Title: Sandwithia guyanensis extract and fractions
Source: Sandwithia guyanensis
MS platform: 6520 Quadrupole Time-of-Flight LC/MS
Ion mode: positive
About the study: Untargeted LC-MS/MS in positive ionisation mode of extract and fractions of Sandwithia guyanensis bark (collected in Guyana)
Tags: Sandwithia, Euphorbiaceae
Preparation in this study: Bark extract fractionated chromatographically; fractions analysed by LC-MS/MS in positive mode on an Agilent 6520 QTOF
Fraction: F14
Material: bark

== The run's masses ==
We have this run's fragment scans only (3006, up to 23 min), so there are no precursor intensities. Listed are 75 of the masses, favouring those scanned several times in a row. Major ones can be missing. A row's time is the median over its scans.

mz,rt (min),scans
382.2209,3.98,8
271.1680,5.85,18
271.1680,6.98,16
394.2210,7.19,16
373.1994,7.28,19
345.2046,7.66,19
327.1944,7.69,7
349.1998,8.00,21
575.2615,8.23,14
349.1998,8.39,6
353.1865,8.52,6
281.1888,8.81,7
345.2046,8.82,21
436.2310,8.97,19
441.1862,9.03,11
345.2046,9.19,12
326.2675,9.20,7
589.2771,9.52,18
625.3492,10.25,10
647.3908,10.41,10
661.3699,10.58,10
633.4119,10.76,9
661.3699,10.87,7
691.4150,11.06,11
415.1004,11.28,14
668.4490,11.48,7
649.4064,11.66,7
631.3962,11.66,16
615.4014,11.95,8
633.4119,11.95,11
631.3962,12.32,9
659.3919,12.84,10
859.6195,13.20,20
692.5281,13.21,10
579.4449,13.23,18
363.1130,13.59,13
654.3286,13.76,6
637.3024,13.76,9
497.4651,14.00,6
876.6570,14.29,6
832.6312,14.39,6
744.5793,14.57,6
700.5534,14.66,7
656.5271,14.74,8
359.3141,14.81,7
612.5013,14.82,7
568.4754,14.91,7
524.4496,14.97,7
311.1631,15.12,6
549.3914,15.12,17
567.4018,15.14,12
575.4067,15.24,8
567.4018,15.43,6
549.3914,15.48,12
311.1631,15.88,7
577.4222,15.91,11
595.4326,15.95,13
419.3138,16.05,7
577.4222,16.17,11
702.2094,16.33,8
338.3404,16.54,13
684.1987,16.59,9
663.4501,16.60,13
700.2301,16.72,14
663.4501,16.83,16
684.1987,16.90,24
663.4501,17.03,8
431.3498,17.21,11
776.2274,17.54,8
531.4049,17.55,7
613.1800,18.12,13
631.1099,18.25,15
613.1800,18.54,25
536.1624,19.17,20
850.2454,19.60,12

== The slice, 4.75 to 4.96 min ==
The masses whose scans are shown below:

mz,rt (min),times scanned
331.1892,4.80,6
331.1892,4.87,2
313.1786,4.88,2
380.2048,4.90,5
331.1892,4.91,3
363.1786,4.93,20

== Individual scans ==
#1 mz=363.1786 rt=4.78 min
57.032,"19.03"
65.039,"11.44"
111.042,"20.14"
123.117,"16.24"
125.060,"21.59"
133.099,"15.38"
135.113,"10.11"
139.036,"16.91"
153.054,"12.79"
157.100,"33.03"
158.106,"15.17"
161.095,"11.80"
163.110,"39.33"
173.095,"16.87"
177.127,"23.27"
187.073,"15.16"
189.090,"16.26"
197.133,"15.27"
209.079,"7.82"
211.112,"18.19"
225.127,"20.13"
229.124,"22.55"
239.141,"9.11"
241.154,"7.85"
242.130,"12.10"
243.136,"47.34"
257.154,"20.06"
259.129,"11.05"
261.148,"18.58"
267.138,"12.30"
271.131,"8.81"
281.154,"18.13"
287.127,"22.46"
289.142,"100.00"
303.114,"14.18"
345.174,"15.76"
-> Composition C20H27O6+; not identified further. Confidence 0.98.
Peak assignments:
- 289.142 = C17H21O4+
- 287.127 = C17H19O4+
- 281.154 = C19H21O2+
- 267.138 = C18H19O2+
- 261.148 = C16H21O3+
- 257.154 = C17H21O2+
- 242.130 = C16H18O2+•
- 225.127 = C16H17O+
- 211.112 = C15H15O+
- 197.133 = C15H17+
- 177.127 = C12H17O+
- 161.095 = C11H13O+
- 125.060 = C7H9O2+
- 123.117 = C9H15+
- 65.039 = C5H5+

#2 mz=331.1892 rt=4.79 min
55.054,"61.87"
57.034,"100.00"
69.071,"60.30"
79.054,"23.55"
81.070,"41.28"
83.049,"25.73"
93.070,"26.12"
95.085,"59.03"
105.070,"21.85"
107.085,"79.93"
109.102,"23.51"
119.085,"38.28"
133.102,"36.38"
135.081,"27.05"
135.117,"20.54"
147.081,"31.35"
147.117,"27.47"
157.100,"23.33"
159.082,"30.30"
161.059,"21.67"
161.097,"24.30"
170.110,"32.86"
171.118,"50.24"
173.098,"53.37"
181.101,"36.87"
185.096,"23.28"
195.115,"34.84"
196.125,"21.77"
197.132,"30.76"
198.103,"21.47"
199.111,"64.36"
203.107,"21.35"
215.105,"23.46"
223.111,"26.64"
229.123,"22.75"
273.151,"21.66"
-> Likely formula C20H26O4 ([M+H]+, ion C20H27O4+). Confidence 0.71.
Peak assignments:
- 229.123 = C15H17O2+
- 203.107 = C13H15O2+
- 199.111 = C14H15O+
- 197.132 = C15H17+
- 196.125 = C15H16+•
- 185.096 = C13H13O+
- 181.101 = C14H13+
- 170.110 = C13H14+•
- 157.100 = C12H13+
- 147.117 = C11H15+
- 147.081 = C10H11O+
- 135.117 = C10H15+
- 135.081 = C9H11O+
- 133.102 = C10H13+
- 119.085 = C9H11+
- 109.102 = C8H13+
- 107.085 = C8H11+
- 105.070 = C8H9+
- 95.085 = C7H11+
- 93.070 = C7H9+
- 83.049 = C5H7O+
- 81.070 = C6H9+
- 79.054 = C6H7+
- 69.071 = C5H9+
- 57.034 = C3H5O+
- 55.054 = C4H7+

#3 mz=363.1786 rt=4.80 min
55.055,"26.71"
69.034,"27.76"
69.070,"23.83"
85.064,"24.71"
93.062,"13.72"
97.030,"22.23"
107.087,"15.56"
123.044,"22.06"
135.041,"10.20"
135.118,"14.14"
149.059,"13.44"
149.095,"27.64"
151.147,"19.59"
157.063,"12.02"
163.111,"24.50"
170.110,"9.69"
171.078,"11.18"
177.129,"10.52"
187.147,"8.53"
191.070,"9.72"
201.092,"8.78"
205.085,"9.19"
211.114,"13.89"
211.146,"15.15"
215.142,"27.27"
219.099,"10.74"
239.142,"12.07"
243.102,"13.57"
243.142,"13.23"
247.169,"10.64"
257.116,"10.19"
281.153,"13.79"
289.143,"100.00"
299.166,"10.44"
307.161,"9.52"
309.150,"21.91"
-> Composition C20H27O6+; not identified further. Confidence 0.99.
Peak assignments:
- 309.150 = C20H21O3+
- 289.143 = C17H21O4+
- 281.153 = C19H21O2+
- 247.169 = C16H23O2+
- 243.102 = C15H15O3+
- 239.142 = C17H19O+
- 205.085 = C12H13O3+
- 191.070 = C11H11O3+
- 149.095 = C10H13O+
- 149.059 = C9H9O2+
- 123.044 = C7H7O2+
- 85.064 = C5H9O+
- 69.070 = C5H9+
- 69.034 = C4H5O+

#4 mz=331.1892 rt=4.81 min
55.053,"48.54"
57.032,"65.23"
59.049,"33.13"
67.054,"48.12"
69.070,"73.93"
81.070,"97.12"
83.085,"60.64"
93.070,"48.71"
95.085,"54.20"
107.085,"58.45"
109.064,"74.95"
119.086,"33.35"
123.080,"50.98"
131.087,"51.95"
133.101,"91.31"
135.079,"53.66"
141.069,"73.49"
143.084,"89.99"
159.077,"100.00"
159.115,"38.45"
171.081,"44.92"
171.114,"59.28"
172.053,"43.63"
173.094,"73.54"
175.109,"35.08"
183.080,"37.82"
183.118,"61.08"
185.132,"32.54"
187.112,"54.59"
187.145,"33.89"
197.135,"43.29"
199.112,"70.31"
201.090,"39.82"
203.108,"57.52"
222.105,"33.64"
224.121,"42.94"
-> Likely formula C20H26O4 ([M+H]+, ion C20H27O4+). Confidence 0.81.
Chance of each structure for C20H26O4 [M+H]+:
- Jolkinolide B, CC1=C2C3OC34CCC3C(C)(C)CCCC3(C)C4C3OC23OC1=O 20%
- other 80%
Peak assignments:
- 201.090 = C13H13O2+
- 199.112 = C14H15O+
- 187.112 = C13H15O+
- 185.132 = C14H17+
- 183.118 = C14H15+
- 183.080 = C13H11O+
- 172.053 = C11H8O2+•
- 171.081 = C12H11O+
- 141.069 = C11H9+
- 133.101 = C10H13+
- 123.080 = C8H11O+
- 119.086 = C9H11+
- 107.085 = C8H11+
- 95.085 = C7H11+
- 93.070 = C7H9+
- 83.085 = C6H11+
- 81.070 = C6H9+
- 69.070 = C5H9+
- 67.054 = C5H7+
- 59.049 = C3H7O+
- 55.053 = C4H7+

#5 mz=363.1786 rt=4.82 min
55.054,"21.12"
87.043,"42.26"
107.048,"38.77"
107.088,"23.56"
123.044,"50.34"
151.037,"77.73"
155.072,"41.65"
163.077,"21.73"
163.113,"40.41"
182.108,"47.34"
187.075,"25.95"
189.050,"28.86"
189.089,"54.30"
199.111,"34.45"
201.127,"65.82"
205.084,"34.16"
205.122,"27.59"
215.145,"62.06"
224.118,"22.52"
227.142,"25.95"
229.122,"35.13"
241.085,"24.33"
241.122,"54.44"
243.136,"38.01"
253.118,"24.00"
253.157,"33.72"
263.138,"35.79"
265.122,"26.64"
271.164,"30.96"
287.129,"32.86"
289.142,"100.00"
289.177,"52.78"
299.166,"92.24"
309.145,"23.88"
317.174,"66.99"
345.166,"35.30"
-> Composition C20H27O6+; not identified further.

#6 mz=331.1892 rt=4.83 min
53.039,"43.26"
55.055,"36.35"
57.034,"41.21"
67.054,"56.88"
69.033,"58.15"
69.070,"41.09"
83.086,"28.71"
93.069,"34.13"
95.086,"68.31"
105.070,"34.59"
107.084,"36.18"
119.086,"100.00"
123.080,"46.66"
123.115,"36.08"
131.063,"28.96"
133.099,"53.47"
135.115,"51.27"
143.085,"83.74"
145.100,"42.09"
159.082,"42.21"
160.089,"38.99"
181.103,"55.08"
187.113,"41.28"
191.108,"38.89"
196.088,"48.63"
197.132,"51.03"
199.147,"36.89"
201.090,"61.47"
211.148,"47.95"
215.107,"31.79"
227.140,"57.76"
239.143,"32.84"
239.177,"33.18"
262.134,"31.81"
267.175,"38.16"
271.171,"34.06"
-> Likely formula C20H26O4 ([M+H]+, ion C20H27O4+). Confidence 0.79.
Chance of each structure for C20H26O4 [M+H]+:
- Jolkinolide B, CC1=C2C3OC34CCC3C(C)(C)CCCC3(C)C4C3OC23OC1=O 15%
- other 85%
Peak assignments:
- 267.175 = C19H23O+
- 262.134 = C19H18O+•
- 239.143 = C17H19O+
- 215.107 = C14H15O2+
- 211.148 = C16H19+
- 197.132 = C15H17+
- 196.088 = C14H12O+•
- 160.089 = C11H12O+•
- 145.100 = C11H13+
- 143.085 = C11H11+
- 123.080 = C8H11O+
- 119.086 = C9H11+
- 105.070 = C8H9+
- 95.086 = C7H11+
- 83.086 = C6H11+
- 69.070 = C5H9+
- 69.033 = C4H5O+
- 67.054 = C5H7+
- 57.034 = C3H5O+
- 55.055 = C4H7+
- 53.039 = C4H5+

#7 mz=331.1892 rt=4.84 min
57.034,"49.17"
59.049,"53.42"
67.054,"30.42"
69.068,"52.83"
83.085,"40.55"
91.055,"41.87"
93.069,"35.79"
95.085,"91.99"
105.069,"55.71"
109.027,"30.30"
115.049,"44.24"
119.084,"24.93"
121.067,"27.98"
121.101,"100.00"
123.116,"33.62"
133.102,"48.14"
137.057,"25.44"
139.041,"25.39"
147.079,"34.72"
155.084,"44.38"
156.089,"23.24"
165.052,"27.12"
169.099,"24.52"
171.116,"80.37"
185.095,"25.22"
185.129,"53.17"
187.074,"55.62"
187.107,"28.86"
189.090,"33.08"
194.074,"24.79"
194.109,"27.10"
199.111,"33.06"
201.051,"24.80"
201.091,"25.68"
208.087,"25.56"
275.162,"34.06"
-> Likely formula C20H26O4 ([M+H]+, ion C20H27O4+).

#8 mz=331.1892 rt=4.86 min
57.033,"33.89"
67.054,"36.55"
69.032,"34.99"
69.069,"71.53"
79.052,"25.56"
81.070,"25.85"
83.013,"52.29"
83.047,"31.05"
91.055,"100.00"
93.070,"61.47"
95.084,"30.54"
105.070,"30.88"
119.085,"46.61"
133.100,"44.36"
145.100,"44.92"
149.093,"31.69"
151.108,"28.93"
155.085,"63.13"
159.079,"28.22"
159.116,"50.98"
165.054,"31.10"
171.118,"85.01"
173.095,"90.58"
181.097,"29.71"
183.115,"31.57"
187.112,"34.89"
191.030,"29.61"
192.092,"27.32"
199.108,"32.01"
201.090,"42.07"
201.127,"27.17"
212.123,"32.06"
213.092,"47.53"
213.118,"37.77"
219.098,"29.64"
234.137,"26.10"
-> Likely formula C20H26O4 ([M+H]+, ion C20H27O4+).

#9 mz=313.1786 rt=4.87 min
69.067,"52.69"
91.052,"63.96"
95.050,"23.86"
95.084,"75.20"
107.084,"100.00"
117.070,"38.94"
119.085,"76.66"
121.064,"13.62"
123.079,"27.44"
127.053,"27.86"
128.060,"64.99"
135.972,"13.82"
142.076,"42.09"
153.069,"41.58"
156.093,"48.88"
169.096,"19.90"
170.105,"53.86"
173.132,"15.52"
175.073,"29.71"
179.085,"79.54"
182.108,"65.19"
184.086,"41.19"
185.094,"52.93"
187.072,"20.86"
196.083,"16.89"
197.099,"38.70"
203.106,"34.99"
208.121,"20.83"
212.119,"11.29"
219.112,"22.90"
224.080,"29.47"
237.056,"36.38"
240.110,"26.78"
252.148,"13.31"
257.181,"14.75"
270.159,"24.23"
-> Composition C20H25O3+; not identified further. Some main peaks are unassigned, so the spectrum may be mixed.

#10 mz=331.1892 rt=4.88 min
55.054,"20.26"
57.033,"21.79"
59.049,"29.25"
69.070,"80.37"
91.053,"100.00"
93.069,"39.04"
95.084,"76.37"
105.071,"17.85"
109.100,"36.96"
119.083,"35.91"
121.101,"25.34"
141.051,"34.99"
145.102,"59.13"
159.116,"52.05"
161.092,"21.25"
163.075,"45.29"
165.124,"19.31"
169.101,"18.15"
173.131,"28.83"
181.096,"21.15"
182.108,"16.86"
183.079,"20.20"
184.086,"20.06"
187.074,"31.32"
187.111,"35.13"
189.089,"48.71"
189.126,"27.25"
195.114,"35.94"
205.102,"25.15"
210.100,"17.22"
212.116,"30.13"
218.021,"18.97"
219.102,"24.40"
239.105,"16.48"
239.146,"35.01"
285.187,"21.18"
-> Likely formula C20H26O4 ([M+H]+, ion C20H27O4+).

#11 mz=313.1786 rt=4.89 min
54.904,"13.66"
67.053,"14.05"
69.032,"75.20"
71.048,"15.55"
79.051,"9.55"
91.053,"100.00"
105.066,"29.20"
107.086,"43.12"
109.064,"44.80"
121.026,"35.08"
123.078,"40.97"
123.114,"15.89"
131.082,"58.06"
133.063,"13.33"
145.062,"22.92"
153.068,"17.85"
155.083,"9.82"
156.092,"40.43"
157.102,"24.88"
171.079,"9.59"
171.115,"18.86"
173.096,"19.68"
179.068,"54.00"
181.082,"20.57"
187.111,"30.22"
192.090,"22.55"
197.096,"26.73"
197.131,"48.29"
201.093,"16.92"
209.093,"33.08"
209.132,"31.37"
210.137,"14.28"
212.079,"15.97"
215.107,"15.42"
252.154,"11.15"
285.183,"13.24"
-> Composition C20H25O3+; not identified further.

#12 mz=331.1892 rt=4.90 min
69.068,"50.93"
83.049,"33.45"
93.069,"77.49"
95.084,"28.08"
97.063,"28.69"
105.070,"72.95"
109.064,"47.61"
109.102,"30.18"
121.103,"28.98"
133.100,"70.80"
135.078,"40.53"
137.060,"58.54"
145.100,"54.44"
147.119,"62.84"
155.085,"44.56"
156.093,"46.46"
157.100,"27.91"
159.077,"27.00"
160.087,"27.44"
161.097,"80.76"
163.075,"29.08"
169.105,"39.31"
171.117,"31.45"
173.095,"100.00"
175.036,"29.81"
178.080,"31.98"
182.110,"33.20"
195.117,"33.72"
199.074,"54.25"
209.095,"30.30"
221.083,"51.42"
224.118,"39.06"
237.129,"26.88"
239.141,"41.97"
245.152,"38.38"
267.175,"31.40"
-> Likely formula C20H26O4 ([M+H]+, ion C20H27O4+).

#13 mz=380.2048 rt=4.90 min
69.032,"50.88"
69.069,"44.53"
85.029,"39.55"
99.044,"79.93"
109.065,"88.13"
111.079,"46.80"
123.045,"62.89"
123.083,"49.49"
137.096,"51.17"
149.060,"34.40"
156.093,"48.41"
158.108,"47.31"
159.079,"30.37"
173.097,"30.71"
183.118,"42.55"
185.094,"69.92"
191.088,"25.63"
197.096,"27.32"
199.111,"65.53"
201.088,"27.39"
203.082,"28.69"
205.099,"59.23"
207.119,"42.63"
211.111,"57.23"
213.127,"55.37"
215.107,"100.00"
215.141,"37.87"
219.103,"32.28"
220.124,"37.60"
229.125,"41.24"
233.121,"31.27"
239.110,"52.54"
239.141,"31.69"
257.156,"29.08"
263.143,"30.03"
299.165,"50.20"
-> Composition C20H30NO6+; not identified further.

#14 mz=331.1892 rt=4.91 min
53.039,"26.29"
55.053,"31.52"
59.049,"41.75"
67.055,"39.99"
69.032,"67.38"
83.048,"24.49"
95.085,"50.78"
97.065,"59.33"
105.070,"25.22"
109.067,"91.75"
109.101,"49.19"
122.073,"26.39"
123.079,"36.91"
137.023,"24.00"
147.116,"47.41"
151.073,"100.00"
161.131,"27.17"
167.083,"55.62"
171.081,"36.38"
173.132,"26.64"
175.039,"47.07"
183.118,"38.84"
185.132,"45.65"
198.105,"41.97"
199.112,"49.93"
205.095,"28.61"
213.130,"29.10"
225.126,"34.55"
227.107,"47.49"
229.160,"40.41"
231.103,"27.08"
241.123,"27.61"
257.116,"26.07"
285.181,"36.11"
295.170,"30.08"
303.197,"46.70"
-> Composition C20H27O4+; not identified further.

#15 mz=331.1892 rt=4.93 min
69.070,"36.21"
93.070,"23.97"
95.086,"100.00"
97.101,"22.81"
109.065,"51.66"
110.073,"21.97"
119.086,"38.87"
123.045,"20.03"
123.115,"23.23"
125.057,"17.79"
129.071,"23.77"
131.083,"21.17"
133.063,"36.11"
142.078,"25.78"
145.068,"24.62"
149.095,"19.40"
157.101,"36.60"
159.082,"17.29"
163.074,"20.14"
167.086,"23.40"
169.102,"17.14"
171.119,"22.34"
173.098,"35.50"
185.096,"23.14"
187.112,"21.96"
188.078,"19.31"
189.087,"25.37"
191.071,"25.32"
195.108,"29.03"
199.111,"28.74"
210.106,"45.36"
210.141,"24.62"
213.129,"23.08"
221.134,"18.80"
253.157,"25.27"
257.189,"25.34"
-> Likely formula C20H26O4 ([M+H]+, ion C20H27O4+). Confidence 0.75.
Peak assignments:
- 257.189 = C18H25O+
- 210.141 = C16H18+•
- 199.111 = C14H15O+
- 191.071 = C11H11O3+
- 187.112 = C13H15O+
- 185.096 = C13H13O+
- 169.102 = C13H13+
- 167.086 = C13H11+
- 157.101 = C12H13+
- 149.095 = C10H13O+
- 142.078 = C11H10+•
- 123.045 = C7H7O2+
- 119.086 = C9H11+
- 109.065 = C7H9O+
- 97.101 = C7H13+
- 95.086 = C7H11+
- 93.070 = C7H9+
- 69.070 = C5H9+

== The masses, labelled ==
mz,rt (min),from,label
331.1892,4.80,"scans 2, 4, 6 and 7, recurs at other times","probably C20H26O4 [M+H]+ (perhaps background, or a peak's tail)"
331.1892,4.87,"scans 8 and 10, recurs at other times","probably C20H26O4 [M+H]+ (perhaps background, or a peak's tail)"
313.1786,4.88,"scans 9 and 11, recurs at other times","probably C20H25O3+ (the spectrum may be mixed) (perhaps background, or a peak's tail)"
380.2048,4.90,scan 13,probably C20H30NO6+
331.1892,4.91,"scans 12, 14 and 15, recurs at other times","probably C20H26O4 [M+H]+ (perhaps background, or a peak's tail)"
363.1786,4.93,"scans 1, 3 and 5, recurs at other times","C20H27O6+ (perhaps background, or a peak's tail)"